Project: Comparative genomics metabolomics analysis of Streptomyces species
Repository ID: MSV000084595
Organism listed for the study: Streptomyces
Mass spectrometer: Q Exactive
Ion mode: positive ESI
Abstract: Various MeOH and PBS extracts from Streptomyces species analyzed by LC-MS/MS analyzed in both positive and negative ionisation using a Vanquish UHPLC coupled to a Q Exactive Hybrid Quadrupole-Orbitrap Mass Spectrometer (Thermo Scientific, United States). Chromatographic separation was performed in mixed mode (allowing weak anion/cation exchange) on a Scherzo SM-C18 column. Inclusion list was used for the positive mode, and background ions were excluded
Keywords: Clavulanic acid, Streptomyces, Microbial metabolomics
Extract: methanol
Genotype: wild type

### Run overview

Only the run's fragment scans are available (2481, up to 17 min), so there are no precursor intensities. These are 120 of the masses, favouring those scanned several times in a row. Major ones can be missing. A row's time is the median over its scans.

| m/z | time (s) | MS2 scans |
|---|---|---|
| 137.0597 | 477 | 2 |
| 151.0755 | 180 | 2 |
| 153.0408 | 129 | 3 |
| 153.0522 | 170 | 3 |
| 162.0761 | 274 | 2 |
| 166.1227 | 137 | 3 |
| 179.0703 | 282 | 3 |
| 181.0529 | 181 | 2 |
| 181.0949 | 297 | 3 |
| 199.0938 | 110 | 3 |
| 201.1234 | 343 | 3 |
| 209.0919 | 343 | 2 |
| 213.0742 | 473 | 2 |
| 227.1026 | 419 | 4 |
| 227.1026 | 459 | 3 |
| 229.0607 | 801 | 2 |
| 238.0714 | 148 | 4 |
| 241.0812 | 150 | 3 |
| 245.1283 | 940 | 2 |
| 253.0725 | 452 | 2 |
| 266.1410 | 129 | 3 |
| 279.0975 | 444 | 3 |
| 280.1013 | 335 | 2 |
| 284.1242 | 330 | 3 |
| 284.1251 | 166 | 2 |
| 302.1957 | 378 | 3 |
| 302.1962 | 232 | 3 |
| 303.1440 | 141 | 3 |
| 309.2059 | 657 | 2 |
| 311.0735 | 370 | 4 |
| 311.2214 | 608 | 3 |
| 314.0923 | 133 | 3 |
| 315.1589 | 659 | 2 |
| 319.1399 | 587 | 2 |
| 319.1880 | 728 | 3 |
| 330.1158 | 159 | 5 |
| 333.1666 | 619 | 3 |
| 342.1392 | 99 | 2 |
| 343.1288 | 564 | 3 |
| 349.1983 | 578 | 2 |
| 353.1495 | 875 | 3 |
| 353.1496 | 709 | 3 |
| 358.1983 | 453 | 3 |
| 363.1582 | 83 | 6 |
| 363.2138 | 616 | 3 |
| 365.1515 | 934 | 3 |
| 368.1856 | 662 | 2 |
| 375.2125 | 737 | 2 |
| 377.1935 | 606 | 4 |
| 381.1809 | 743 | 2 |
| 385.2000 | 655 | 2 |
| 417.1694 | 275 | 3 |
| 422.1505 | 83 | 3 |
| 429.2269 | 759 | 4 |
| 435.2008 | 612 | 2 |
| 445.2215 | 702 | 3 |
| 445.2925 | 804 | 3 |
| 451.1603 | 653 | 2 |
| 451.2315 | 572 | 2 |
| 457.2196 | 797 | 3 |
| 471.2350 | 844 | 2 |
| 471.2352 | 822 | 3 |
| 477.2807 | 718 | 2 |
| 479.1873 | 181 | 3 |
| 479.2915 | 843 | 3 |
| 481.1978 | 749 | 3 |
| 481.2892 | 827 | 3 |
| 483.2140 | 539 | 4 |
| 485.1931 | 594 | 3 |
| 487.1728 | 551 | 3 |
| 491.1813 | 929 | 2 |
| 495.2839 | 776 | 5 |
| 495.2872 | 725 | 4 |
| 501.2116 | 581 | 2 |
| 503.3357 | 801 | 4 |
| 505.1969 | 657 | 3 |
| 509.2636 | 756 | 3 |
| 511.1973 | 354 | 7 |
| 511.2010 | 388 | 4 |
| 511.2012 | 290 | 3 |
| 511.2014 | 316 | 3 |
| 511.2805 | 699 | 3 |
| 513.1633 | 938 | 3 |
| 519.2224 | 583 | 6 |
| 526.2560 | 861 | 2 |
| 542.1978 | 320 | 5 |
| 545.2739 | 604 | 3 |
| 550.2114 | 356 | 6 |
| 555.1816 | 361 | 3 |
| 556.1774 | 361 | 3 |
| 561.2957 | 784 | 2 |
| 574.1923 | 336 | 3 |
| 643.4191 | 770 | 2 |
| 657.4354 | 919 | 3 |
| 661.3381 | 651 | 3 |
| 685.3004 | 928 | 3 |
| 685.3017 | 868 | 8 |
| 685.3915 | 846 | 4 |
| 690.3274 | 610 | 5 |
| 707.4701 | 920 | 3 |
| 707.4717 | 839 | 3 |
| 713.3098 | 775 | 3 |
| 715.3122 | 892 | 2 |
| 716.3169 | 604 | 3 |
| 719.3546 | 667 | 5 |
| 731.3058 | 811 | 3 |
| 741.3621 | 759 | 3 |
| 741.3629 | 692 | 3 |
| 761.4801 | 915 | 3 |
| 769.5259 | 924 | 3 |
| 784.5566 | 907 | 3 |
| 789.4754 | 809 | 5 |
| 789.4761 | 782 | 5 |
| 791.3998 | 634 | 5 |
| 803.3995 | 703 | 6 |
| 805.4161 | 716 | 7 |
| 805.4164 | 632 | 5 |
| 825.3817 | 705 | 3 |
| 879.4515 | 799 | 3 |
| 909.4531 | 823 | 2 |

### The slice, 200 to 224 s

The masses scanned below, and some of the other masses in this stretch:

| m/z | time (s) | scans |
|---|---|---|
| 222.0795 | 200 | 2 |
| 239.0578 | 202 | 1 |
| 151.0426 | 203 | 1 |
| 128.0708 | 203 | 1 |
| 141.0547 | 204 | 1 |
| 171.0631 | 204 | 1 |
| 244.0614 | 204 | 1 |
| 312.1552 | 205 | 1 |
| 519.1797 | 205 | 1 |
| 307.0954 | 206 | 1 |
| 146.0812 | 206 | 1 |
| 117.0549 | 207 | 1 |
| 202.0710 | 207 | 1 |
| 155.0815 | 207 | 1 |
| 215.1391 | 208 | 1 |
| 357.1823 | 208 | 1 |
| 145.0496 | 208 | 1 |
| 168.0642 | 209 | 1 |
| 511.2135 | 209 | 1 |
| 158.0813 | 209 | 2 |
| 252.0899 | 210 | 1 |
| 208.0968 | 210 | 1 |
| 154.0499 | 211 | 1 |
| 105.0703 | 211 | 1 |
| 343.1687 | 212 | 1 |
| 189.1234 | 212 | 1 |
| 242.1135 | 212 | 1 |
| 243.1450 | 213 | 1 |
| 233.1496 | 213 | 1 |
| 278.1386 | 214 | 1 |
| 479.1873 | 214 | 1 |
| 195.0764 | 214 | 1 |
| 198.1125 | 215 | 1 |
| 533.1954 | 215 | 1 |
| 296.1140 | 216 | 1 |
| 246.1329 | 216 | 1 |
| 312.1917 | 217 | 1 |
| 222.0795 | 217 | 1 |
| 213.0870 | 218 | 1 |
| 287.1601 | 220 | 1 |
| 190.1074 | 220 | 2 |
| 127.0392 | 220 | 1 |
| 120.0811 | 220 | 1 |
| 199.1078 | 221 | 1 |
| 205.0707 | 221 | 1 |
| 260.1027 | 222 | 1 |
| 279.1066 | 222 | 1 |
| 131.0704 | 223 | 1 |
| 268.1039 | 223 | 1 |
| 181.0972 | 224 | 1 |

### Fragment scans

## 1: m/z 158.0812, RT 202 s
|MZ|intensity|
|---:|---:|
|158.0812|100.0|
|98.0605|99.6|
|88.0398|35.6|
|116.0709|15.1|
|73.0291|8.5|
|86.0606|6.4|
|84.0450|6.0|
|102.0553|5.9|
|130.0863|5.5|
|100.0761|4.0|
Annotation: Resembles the [M+H]+ spectrum of N-acetyl-dl-glutamic acid (CC(=O)NC(CCC(=O)O)C(=O)O, m/z 190.0710); the precursor differs by -O2. (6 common, 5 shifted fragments) That gives C7H11NO3 ([M+H]+). The link is tentative.
Peaks: 84.0450 = C4H6NO+ (loss of C3H6O2); 86.0606 = C4H8NO+ (loss of C3H4O2); 88.0398 = C3H6NO2+ (loss of C4H6O); 98.0605 = C5H8NO+ (loss of C2H4O2); 102.0553 = C4H8NO2+ (loss of C3H4O); 116.0709 = C5H10NO2+ (loss of C2H2O); 130.0863 = C6H12NO2+ (loss of CO); 158.0812 = C7H12NO3+ precursor

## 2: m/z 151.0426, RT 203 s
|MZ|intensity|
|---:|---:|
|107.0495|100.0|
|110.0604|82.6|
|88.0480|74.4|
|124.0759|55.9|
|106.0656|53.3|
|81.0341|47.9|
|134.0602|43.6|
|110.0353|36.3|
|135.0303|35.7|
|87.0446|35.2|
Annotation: By mass alone: 87.0446 C4H7O2+.

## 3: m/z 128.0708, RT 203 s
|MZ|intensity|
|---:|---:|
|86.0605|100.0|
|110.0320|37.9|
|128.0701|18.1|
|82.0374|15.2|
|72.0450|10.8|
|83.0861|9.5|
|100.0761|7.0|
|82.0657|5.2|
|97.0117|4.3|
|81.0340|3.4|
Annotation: Composition C6H10NO2+; not identified further.
Peaks: 72.0450 = C3H6NO+ (loss of C3H4O); 82.0657 = C5H8N+ (loss of CH2O2); 86.0605 = C4H8NO+ (loss of C2H2O); 100.0761 = C5H10NO+ (loss of CO); 128.0701 = C6H10NO2+ precursor

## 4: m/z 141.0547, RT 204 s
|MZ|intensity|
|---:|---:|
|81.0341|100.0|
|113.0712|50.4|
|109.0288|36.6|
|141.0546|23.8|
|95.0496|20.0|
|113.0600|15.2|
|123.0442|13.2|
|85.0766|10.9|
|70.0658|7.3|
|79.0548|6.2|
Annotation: Ion C7H9O3+, likely [M+H]+ of C7H8O3; structure open.
Peaks: 79.0548 = C6H7+ (loss of CH2O3); 81.0341 = C5H5O+ (loss of C2H4O2); 95.0496 = C6H7O+ (loss of CH2O2); 109.0288 = C6H5O2+ (loss of CH4O); 113.0600 = C6H9O2+ (loss of CO); 123.0442 = C7H7O2+ (loss of H2O); 141.0546 = C7H9O3+ precursor

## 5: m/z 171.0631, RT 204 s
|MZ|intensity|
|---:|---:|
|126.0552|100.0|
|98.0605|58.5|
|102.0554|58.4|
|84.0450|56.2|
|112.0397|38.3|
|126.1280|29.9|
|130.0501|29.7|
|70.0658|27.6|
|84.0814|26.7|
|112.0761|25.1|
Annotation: By mass alone: 130.0501 C5H8NO3+, 126.0552 C6H8NO2+, 112.0397 C5H6NO2+, 102.0554 C4H8NO2+, 98.0605 C5H8NO+.

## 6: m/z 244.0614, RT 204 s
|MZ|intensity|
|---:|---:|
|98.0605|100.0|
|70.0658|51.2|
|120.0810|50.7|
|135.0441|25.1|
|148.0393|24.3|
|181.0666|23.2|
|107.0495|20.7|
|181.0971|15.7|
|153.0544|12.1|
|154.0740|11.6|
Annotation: Ion C8H15NNaO4S+, likely [M+Na]+ of C8H15NO4S; structure open. Likely class: Carboxylic acids and derivatives. This ion alone may not settle the call.
Peaks: 70.0658 = C4H8N+; 98.0605 = C5H8NO+; 107.0495 = C7H7O+; 120.0810 = C8H10N+; 135.0441 = C8H7O2+; 153.0544 = C8H9O3+

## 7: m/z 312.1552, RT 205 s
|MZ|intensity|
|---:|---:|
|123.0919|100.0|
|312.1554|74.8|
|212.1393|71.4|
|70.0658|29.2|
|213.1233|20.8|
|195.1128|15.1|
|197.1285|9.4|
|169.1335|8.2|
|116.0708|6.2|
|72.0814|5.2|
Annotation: Tentative composition C14H22N3O5+. This ion alone may not settle the call.
Peaks: 70.0658 = C4H8N+; 72.0814 = C4H10N+; 116.0708 = C5H10NO2+; 123.0919 = C7H11N2+; 169.1335 = C9H17N2O+; 195.1128 = C10H15N2O2+; 197.1285 = C10H17N2O2+; 212.1393 = C10H18N3O2+; 213.1233 = C10H17N2O3+ (loss of C4H5NO2); 312.1554 = C14H22N3O5+ precursor

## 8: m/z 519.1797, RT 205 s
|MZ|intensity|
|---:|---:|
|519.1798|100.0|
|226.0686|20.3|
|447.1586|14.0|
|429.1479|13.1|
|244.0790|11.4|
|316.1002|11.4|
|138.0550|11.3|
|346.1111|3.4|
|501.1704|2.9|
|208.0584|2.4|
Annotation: [M+Na]+ of C19H32N2O13, probably (NAG)(NAM)-None, CC(=O)NC1C(OC2C(CO)OC(O)C(NC(C)=O)C2OC(C)C(=O)O)OC(CO)C(O)C1O. Likely class: Organooxygen compounds.
Peaks: 138.0550 = C7H8NO2+; 208.0584 = C8H11NNaO4+; 226.0686 = C8H13NNaO5+; 244.0790 = C8H15NNaO6+; 316.1002 = C11H19NNaO8+; 346.1111 = C12H21NNaO9+; 429.1479 = C16H26N2NaO10+ (loss of C3H6O3); 447.1586 = C16H28N2NaO11+ (loss of C3H4O2); 501.1704 = C19H30N2NaO12+ (loss of H2O); 519.1798 = C19H32N2NaO13+ precursor
Ranked candidates for C19H32N2O13 [M+Na]+: (NAG)(NAM)-None, CC(=O)NC1C(OC2C(CO)OC(O)C(NC(C)=O)C2OC(C)C(=O)O)OC(CO)C(O)C1O 75%; CC(=O)NC(C=O)C(OC(C)C(=O)O)C(OC1OC(CO)C(O)C(O)C1NC(C)=O)C(O)CO 10%; beta-MurNAc-(1->4)-GlcpNAc, CC(=O)NC1C(O)OC(CO)C(OC2OC(CO)C(O)C(OC(C)C(=O)O)C2NC(C)=O)C1O 3%; other 12%

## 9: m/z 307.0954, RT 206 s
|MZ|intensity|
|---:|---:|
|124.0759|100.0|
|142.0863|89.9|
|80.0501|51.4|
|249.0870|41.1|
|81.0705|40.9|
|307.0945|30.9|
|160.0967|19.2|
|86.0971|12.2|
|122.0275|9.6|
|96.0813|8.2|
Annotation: Ion C11H19N2O6S+, likely [M+H]+ of C11H18N2O6S; structure open. Likely class: Carboxylic acids and derivatives.
Peaks: 80.0501 = C5H6N+; 81.0705 = C6H9+; 86.0971 = C5H12N+; 96.0813 = C6H10N+; 122.0275 = C3H8NO2S+; 124.0759 = C7H10NO+; 142.0863 = C7H12NO2+; 160.0967 = C7H14NO3+; 307.0945 = C11H19N2O6S+ precursor

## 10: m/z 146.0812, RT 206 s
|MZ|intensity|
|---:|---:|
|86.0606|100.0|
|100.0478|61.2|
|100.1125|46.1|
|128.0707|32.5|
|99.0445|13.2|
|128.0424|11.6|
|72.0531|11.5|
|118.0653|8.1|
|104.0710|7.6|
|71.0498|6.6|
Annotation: Ion C6H12NO3+, likely [M+H]+ of C6H11NO3; structure open.
Peaks: 71.0498 = C4H7O+ (loss of C2H5NO2); 86.0606 = C4H8NO+ (loss of C2H4O2); 99.0445 = C5H7O2+ (loss of CH5NO); 104.0710 = C4H10NO2+ (loss of C2H2O); 128.0707 = C6H10NO2+ (loss of H2O)
Ranked candidates for C6H11NO3 [M+H]+: 4-acetamidobutanoate, CC(=O)NCCCC(=O)O 10%; other 90%

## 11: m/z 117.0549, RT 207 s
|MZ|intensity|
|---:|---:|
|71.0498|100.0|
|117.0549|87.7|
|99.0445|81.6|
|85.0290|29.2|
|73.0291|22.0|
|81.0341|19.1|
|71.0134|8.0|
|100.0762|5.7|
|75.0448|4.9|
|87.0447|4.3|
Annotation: Ion C5H9O3+, likely [M+H]+ of C5H8O3; structure open.
Peaks: 71.0134 = C3H3O2+ (loss of C2H6O); 71.0498 = C4H7O+ (loss of CH2O2); 73.0291 = C3H5O2+ (loss of C2H4O); 75.0448 = C3H7O2+ (loss of C2H2O); 81.0341 = C5H5O+ (loss of 2 H2O); 85.0290 = C4H5O2+ (loss of CH4O); 87.0447 = C4H7O2+ (loss of CH2O); 99.0445 = C5H7O2+ (loss of H2O); 117.0549 = C5H9O3+ precursor

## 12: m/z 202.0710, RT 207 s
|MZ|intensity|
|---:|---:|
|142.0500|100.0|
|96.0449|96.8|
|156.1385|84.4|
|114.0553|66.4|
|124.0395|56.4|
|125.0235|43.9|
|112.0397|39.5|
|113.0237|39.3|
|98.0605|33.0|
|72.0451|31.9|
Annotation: Composition C8H12NO5+; not identified further.
Peaks: 72.0451 = C3H6NO+; 96.0449 = C5H6NO+; 98.0605 = C5H8NO+; 112.0397 = C5H6NO2+ (loss of C3H6O3); 113.0237 = C5H5O3+ (loss of C3H7NO2); 114.0553 = C5H8NO2+ (loss of C3H4O3); 124.0395 = C6H6NO2+ (loss of C2H6O3); 125.0235 = C6H5O3+ (loss of C2H7NO2); 142.0500 = C6H8NO3+ (loss of C2H4O2)
Ranked candidates: CC(=O)NC1C(=O)OC(CO)C(O)C1O as [M+H-H2O]+ 29%; CC(=O)NC1=CC(O)C(CO)OC1=O as [M+H]+ 12%; CC(=O)NC1C2OCC(O2)C2OC12O as [M+H]+ 5%; other 54%

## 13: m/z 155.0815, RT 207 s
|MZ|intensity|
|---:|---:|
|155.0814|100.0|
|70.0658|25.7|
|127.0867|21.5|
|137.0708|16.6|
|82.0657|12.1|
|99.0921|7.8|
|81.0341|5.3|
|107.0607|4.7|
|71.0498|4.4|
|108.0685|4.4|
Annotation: Likely Cyclo-prolylglycine, O=C1NCC(=O)N2CCCC12 or a close isomer (C7H10N2O2, [M+H]+).
Peaks: 70.0658 = C4H8N+ (loss of C3H3NO2); 71.0498 = C4H7O+ (loss of C3H4N2O); 81.0341 = C5H5O+ (loss of C2H6N2O); 82.0657 = C5H8N+ (loss of C2H3NO2); 99.0921 = C5H11N2+ (loss of C2O2); 107.0607 = C6H7N2+ (loss of CH4O2); 108.0685 = C6H8N2+•; 127.0867 = C6H11N2O+ (loss of CO); 137.0708 = C7H9N2O+ (loss of H2O); 155.0814 = C7H11N2O2+ precursor
Ranked candidates for C7H10N2O2 [M+H]+: Cyclo-prolylglycine, O=C1NCC(=O)N2CCCC12 46%; 3-propylidenepiperazine-2,5-dione, CCC=C1NC(=O)CNC1=O 4%; other 50%

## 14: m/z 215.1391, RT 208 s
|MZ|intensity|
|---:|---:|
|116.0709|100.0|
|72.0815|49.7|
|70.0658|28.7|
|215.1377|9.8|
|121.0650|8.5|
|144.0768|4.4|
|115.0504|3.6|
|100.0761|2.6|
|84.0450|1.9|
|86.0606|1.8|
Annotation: Likely Valylproline, CC(C)C(N)C(=O)N1CCCC1C(=O)O or a close isomer (C10H18N2O3, [M+H]+). Likely class: Carboxylic acids and derivatives.
Peaks: 70.0658 = C4H8N+; 72.0815 = C4H10N+; 116.0709 = C5H10NO2+ (loss of C5H9NO); 121.0650 = C8H9O+; 215.1377 = C10H19N2O3+ precursor

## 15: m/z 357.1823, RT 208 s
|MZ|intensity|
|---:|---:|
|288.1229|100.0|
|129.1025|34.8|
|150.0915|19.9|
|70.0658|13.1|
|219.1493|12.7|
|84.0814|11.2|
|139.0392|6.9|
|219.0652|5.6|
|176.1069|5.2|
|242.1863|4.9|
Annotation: By mass alone: 150.0915 C9H12NO+, 139.0392 C7H7O3+, 129.1025 C6H13N2O+, 84.0814 C5H10N+.

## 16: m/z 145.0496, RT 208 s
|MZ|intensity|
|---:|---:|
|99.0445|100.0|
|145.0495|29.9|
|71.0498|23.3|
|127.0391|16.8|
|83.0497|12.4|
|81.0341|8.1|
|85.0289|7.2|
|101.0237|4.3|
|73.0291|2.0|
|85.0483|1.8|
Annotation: Composition C6H9O4+; not identified further.
Peaks: 71.0498 = C4H7O+ (loss of C2H2O3); 81.0341 = C5H5O+ (loss of CH2O2 + H2O); 83.0497 = C5H7O+ (loss of CH2O3); 85.0289 = C4H5O2+ (loss of C2H4O2); 99.0445 = C5H7O2+ (loss of CH2O2); 101.0237 = C4H5O3+ (loss of C2H4O); 127.0391 = C6H7O3+ (loss of H2O); 145.0495 = C6H9O4+ precursor

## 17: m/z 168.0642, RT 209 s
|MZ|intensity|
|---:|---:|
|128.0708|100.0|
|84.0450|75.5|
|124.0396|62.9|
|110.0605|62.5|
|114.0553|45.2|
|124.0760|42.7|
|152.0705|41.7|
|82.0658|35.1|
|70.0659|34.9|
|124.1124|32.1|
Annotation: By mass alone: 152.0705 C8H10NO2+, 128.0708 C6H10NO2+, 124.0760 C7H10NO+, 124.0396 C6H6NO2+, 114.0553 C5H8NO2+, 110.0605 C6H8NO+, 84.0450 C4H6NO+. Often a marker: 84.0450 (glutamate or glutamine fragment); isomers are possible.

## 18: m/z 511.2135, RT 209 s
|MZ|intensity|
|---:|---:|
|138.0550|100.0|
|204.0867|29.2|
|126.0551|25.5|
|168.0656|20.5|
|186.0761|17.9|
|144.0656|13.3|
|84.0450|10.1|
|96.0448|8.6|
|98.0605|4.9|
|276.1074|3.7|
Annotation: Composition C20H35N2O13+; not identified further. Likely class: Organooxygen compounds.
Peaks: 84.0450 = C4H6NO+; 96.0448 = C5H6NO+; 98.0605 = C5H8NO+; 126.0551 = C6H8NO2+; 138.0550 = C7H8NO2+; 144.0656 = C6H10NO3+; 168.0656 = C8H10NO3+; 186.0761 = C8H12NO4+; 204.0867 = C8H14NO5+

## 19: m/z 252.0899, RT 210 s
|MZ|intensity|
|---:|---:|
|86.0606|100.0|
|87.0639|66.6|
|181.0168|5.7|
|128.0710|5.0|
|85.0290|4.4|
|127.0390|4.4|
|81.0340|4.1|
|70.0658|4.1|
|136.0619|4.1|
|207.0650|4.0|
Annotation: Tentative composition C9H18NO5S+.
Peaks: 70.0658 = C4H8N+; 81.0340 = C5H5O+; 85.0290 = C4H5O2+; 86.0606 = C4H8NO+; 127.0390 = C6H7O3+; 128.0710 = C6H10NO2+; 181.0168 = C5H9O5S+ (loss of C4H9N)

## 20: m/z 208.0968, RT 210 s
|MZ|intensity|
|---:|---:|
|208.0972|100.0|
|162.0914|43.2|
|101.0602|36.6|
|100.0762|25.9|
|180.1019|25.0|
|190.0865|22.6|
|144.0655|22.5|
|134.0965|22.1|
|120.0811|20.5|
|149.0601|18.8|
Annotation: Composition C11H14NO3+; not identified further.
Peaks: 100.0762 = C5H10NO+; 101.0602 = C5H9O2+; 120.0811 = C8H10N+ (loss of C3H4O3); 134.0965 = C9H12N+ (loss of C2H2O3); 144.0655 = C6H10NO3+ (loss of C5H4); 149.0601 = C9H9O2+ (loss of C2H5NO); 162.0914 = C10H12NO+ (loss of CH2O2); 180.1019 = C10H14NO2+ (loss of CO); 190.0865 = C11H12NO2+ (loss of H2O); 208.0972 = C11H14NO3+ precursor

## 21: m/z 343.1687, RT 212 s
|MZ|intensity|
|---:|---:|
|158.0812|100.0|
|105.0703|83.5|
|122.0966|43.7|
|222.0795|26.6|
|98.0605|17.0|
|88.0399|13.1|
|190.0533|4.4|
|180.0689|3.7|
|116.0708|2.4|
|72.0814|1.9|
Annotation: Tentative composition C16H27N2O4S+.
Peaks: 88.0399 = C3H6NO2+; 98.0605 = C5H8NO+; 105.0703 = C8H9+; 122.0966 = C8H12N+; 158.0812 = C7H12NO3+; 190.0533 = C7H12NO3S+; 222.0795 = C8H16NO4S+

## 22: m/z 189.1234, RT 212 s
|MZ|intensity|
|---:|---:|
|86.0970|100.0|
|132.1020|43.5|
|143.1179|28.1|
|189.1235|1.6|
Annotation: Ion C8H17N2O3+, likely [M+H]+ of C8H16N2O3; structure open. Likely class: Carboxylic acids and derivatives.
Peaks: 86.0970 = C5H12N+; 132.1020 = C6H14NO2+ (loss of C2H3NO); 143.1179 = C7H15N2O+ (loss of CH2O2); 189.1235 = C8H17N2O3+ precursor
Ranked candidates for C8H16N2O3 [M+H]+: Gly-Ile, CCC(C)C(NC(=O)CN)C(=O)O 16%; Gly-Leu, CC(C)CC(NC(=O)CN)C(=O)O 12%; other 72%

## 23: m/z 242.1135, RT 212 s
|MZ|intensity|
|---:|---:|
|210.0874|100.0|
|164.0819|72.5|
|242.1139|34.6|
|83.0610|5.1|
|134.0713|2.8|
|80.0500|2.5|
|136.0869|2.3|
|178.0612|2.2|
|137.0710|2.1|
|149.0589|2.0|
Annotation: Ion C10H16N3O4+, likely [M+H]+ of C10H15N3O4; structure open.
Peaks: 83.0610 = C4H7N2+; 164.0819 = C8H10N3O+ (loss of C2H6O3); 210.0874 = C9H12N3O3+ (loss of CH4O); 242.1139 = C10H16N3O4+ precursor

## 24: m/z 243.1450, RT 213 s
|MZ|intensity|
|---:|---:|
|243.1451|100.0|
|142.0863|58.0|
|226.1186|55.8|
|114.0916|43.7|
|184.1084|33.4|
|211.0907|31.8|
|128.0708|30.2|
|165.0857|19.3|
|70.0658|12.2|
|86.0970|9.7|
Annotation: Ion C10H19N4O3+, likely [M+H]+ of C10H18N4O3; structure open.
Peaks: 70.0658 = C4H8N+; 86.0970 = C5H12N+; 114.0916 = C6H12NO+; 128.0708 = C6H10NO2+; 142.0863 = C7H12NO2+; 184.1084 = C8H14N3O2+ (loss of C2H5NO); 226.1186 = C10H16N3O3+ (loss of NH3); 243.1451 = C10H19N4O3+ precursor

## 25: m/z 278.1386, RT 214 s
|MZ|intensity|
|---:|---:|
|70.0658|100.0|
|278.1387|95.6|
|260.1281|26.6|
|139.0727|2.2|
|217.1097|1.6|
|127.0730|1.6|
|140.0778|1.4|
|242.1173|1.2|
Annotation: Composition C15H20NO4+; not identified further.
Peaks: 70.0658 = C4H8N+; 260.1281 = C15H18NO3+ (loss of H2O); 278.1387 = C15H20NO4+ precursor

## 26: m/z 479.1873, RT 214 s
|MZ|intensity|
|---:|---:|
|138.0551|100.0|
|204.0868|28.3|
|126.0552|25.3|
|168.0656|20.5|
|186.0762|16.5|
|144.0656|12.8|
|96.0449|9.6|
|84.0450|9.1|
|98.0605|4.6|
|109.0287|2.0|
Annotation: Likely (NAG)(NAM)-None, CC(=O)NC1C(OC2C(CO)OC(O)C(NC(C)=O)C2OC(C)C(=O)O)OC(CO)C(O)C1O or a close isomer (C19H32N2O13, [M+H-H2O]+). Likely class: Organooxygen compounds.
Peaks: 84.0450 = C4H6NO+; 96.0449 = C5H6NO+; 98.0605 = C5H8NO+; 126.0552 = C6H8NO2+; 138.0551 = C7H8NO2+; 144.0656 = C6H10NO3+; 168.0656 = C8H10NO3+; 186.0762 = C8H12NO4+; 204.0868 = C8H14NO5+
Ranked candidates: (NAG)(NAM)-None, CC(=O)NC1C(OC2C(CO)OC(O)C(NC(C)=O)C2OC(C)C(=O)O)OC(CO)C(O)C1O as [M+H-H2O]+ 26%; (NAG)(anNAM)-None, CC(=O)NC1C(OC2C3COC(O3)C(NC(C)=O)C2OC(C)C(=O)O)OC(CO)C(O)C1O as [M+H]+ 7%; beta-MurNAc-(1->4)-GlcpNAc, CC(=O)NC1C(O)OC(CO)C(OC2OC(CO)C(O)C(OC(C)C(=O)O)C2NC(C)=O)C1O as [M+H-H2O]+ 7%; CC(=O)NC1C(OC(=O)C(C)OC2C(O)C(CO)OC(O)C2NC(C)=O)OC(CO)C(O)C1O as [M+H-H2O]+ 3%; other 57%

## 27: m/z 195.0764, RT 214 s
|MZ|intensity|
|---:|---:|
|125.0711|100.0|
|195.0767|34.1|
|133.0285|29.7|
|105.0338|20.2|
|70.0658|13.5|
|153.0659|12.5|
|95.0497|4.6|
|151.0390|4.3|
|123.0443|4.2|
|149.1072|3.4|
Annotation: Composition C9H11N2O3+; not identified further.
Peaks: 70.0658 = C4H8N+; 95.0497 = C6H7O+; 105.0338 = C7H5O+ (loss of C2H6N2O2); 123.0443 = C7H7O2+ (loss of C2H4N2O); 125.0711 = C6H9N2O+ (loss of C3H2O2); 133.0285 = C8H5O2+ (loss of CH6N2O); 151.0390 = C8H7O3+ (loss of CH4N2); 153.0659 = C7H9N2O2+ (loss of C2H2O); 195.0767 = C9H11N2O3+ precursor
Ranked candidates for C9H12N2O4 [M+H-H2O]+: O=C(O)CC1NC(=O)C2CCCN2C1=O 34%; other 66%

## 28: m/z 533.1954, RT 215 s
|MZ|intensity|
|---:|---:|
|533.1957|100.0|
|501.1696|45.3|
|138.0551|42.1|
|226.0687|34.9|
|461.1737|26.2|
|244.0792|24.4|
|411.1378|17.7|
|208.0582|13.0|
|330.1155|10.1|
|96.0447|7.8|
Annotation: Ion C20H34N2NaO13+, likely [M+Na]+ of C20H34N2O13; structure open. Likely class: Organooxygen compounds.
Peaks: 96.0447 = C5H6NO+; 138.0551 = C7H8NO2+; 208.0582 = C8H11NNaO4+; 226.0687 = C8H13NNaO5+; 244.0792 = C8H15NNaO6+; 330.1155 = C12H21NNaO8+; 411.1378 = C16H24N2NaO9+; 461.1737 = C17H30N2NaO11+ (loss of C3H4O2); 501.1696 = C19H30N2NaO12+ (loss of CH4O); 533.1957 = C20H34N2NaO13+ precursor
Ranked candidates for C20H34N2O13 [M+Na]+: COC1OC(CO)C(OC2OC(CO)C(O)C(O)C2NC(C)=O)C(OC(C)C(=O)O)C1NC(C)=O (in silico) 18%; other 82%

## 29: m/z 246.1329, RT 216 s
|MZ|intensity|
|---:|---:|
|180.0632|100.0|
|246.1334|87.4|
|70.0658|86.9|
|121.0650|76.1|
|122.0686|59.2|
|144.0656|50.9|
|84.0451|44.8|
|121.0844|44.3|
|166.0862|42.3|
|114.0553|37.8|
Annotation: By mass alone: 144.0656 C6H10NO3+, 114.0553 C5H8NO2+.

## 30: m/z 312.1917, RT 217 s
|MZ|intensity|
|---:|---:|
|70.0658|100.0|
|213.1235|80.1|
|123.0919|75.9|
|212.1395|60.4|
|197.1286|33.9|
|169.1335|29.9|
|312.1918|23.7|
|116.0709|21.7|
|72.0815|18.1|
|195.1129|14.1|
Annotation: [M+H]+ of C15H25N3O4: Val-pro-pro, CC(C)C(N)C(=O)N1CCCC1C(=O)N1CCCC1C(=O)O, or an isomer much like it. Likely class: Polypeptides.
Peaks: 70.0658 = C4H8N+; 72.0815 = C4H10N+; 116.0709 = C5H10NO2+; 123.0919 = C7H11N2+; 169.1335 = C9H17N2O+; 195.1129 = C10H15N2O2+; 197.1286 = C10H17N2O2+; 212.1395 = C10H18N3O2+; 213.1235 = C10H17N2O3+ (loss of C5H9NO); 312.1918 = C15H26N3O4+ precursor

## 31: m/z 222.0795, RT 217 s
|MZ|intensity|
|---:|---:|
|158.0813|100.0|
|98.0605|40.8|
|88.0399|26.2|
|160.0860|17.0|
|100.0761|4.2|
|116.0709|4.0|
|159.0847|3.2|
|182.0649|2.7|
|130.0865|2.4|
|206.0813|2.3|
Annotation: Ion C8H16NO4S+, likely [M+H]+ of C8H15NO4S; structure open. Likely class: Carboxylic acids and derivatives.
Peaks: 88.0399 = C3H6NO2+; 98.0605 = C5H8NO+; 100.0761 = C5H10NO+; 158.0813 = C7H12NO3+ (loss of CH4OS)

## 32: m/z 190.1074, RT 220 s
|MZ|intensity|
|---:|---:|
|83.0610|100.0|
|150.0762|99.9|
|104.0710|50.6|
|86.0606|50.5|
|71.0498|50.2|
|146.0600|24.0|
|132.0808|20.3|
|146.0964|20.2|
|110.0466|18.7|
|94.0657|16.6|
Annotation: Composition C8H16NO4+; not identified further.
Peaks: 71.0498 = C4H7O+; 86.0606 = C4H8NO+; 94.0657 = C6H8N+; 104.0710 = C4H10NO2+ (loss of C4H6O2); 150.0762 = C5H12NO4+ (loss of C3H4)

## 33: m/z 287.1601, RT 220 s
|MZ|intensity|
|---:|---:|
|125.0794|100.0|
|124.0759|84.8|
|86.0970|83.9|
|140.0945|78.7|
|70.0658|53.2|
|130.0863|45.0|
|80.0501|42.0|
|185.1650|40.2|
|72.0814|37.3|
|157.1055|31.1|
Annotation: Tentative composition C13H23N2O5+. This ion alone may not settle the call.
Peaks: 70.0658 = C4H8N+; 72.0814 = C4H10N+; 80.0501 = C5H6N+; 86.0970 = C5H12N+; 124.0759 = C7H10NO+; 130.0863 = C6H12NO2+; 185.1650 = C10H21N2O+

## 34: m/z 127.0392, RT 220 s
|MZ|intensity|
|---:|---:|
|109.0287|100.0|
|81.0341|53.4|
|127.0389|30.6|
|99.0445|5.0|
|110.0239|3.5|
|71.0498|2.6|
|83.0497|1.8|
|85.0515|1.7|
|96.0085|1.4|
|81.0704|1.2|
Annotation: Composition C6H7O3+; not identified further.
Peaks: 81.0341 = C5H5O+ (loss of CH2O2); 99.0445 = C5H7O2+ (loss of CO); 109.0287 = C6H5O2+ (loss of H2O); 127.0389 = C6H7O3+ precursor

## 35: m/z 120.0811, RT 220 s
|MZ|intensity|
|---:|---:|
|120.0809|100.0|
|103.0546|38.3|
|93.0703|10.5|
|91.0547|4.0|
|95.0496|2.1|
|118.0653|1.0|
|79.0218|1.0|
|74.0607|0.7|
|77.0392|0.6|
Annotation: Putatively Phenylethanolamine (C8H11NO, [M+H-H2O]+): NCC(O)c1ccccc1. Belongs to Organic nitrogen compounds / Organonitrogen compounds.
Peaks: 91.0547 = C7H7+ benzyl/tropylium; 93.0703 = C7H9+ (loss of HCN); 103.0546 = C8H7+ (loss of NH3); 120.0809 = C8H10N+ precursor

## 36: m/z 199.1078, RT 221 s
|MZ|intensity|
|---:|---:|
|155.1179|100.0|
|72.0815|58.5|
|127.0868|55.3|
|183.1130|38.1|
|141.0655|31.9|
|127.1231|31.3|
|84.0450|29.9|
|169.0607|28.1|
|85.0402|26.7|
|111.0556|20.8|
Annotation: Composition C9H15N2O3+; not identified further.
Peaks: 72.0815 = C4H10N+; 84.0450 = C4H6NO+; 85.0402 = C3H5N2O+; 111.0556 = C5H7N2O+ (loss of C4H8O2); 127.0868 = C6H11N2O+ (loss of C3H4O2); 127.1231 = C7H15N2+ (loss of C2O3); 141.0655 = C6H9N2O2+ (loss of C3H6O); 155.1179 = C8H15N2O+ (loss of CO2); 169.0607 = C7H9N2O3+ (loss of C2H6)

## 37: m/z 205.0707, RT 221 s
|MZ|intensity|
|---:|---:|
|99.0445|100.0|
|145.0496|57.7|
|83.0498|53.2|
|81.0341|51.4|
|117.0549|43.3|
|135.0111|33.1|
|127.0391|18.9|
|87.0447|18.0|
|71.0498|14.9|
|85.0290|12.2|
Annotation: Composition C8H13O6+; not identified further.
Peaks: 71.0498 = C4H7O+; 81.0341 = C5H5O+; 83.0498 = C5H7O+; 85.0290 = C4H5O2+; 87.0447 = C4H7O2+; 99.0445 = C5H7O2+; 117.0549 = C5H9O3+ (loss of C3H4O3); 127.0391 = C6H7O3+ (loss of C2H6O3); 145.0496 = C6H9O4+ (loss of C2H4O2)

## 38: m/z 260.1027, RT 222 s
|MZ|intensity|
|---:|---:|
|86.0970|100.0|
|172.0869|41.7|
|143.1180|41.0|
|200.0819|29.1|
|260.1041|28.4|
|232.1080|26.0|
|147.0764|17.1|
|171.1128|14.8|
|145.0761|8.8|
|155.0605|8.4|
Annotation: Ion C13H14N3O3+, likely [M+H]+ of C13H13N3O3; structure open.

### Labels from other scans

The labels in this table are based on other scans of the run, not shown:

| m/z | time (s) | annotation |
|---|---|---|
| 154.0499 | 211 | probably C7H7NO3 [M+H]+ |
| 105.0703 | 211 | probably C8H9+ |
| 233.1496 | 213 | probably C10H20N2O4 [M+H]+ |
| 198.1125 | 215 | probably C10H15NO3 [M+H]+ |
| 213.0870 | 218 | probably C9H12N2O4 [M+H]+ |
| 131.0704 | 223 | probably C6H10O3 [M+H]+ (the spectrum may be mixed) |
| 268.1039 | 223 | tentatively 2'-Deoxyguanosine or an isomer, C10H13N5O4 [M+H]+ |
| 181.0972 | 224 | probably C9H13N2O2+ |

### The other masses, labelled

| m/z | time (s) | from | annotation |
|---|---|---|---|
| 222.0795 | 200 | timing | probably [M+H]+ of the molecule that gives 244.0614 (C8H15NO4S) |
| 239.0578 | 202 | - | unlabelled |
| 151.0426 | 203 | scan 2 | unlabelled |
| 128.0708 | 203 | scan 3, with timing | probably [M+H-H2O]+ of the molecule that gives 146.0812 (C6H11NO3) |
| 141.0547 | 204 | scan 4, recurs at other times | probably C7H8O3 [M+H]+ (perhaps background, or a peak's tail) |
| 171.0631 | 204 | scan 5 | unlabelled |
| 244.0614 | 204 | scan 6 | probably C8H15NO4S [M+Na]+ |
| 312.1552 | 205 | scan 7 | tentatively C14H22N3O5+ |
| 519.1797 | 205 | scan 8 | likely (NAG)(NAM)-None, C19H32N2O13 [M+Na]+ |
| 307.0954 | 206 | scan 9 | probably C11H18N2O6S [M+H]+ |
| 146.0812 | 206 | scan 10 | probably C6H11NO3 [M+H]+ |
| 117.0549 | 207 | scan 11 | probably C5H8O3 [M+H]+ |
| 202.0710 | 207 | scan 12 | C8H12NO5+ |
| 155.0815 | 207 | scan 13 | likely Cyclo-prolylglycine or an isomer, C7H10N2O2 [M+H]+ |
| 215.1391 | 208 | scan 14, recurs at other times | likely Valylproline or an isomer, C10H18N2O3 [M+H]+ (perhaps background, or a peak's tail) |
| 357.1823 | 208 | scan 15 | unlabelled |
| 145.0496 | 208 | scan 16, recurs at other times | C6H9O4+ (perhaps background, or a peak's tail) |
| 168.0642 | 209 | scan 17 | unlabelled |
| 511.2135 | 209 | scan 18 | C20H35N2O13+ |
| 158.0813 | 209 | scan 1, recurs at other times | probably C7H11NO3 [M+H]+ (perhaps background, or a peak's tail) |
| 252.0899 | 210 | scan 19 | tentatively C9H18NO5S+ |
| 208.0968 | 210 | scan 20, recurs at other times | C11H14NO3+ (perhaps background, or a peak's tail) |
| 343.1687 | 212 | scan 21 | tentatively C16H27N2O4S+ |
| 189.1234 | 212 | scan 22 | probably C8H16N2O3 [M+H]+ |
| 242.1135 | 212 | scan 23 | probably C10H15N3O4 [M+H]+ |
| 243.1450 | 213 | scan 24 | probably C10H18N4O3 [M+H]+ |
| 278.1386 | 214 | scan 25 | C15H20NO4+ |
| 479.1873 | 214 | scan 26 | likely (NAG)(NAM)-None or an isomer, C19H32N2O13 [M+H-H2O]+ |
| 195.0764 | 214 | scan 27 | C9H11N2O3+ |
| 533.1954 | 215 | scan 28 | probably C20H34N2O13 [M+Na]+ |
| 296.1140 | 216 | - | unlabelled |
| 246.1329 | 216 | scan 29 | unlabelled |
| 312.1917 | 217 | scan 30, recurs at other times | Val-pro-pro or an isomer, C15H25N3O4 [M+H]+ (perhaps background, or a peak's tail) |
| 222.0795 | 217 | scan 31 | probably C8H15NO4S [M+H]+ |
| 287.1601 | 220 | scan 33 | tentatively C13H23N2O5+ |
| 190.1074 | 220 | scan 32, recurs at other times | C8H16NO4+ (perhaps background, or a peak's tail) |
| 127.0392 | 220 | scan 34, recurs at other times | C6H7O3+ (perhaps background, or a peak's tail) |
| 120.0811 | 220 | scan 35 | putatively Phenylethanolamine, C8H11NO [M+H-H2O]+ |
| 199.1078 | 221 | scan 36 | C9H15N2O3+ |
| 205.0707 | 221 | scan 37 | C8H13O6+ |
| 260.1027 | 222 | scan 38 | probably C13H13N3O3 [M+H]+ |
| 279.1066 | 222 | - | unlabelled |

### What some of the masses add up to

- At 204 s, 2 masses probably come from one molecule, C8H15NO4S: 244.0614 [M+Na]+ and 222.0795 [M+H]+.
- At 206 s, 2 masses probably come from one molecule, C6H11NO3: 146.0812 [M+H]+ and 128.0708 [M+H-H2O]+.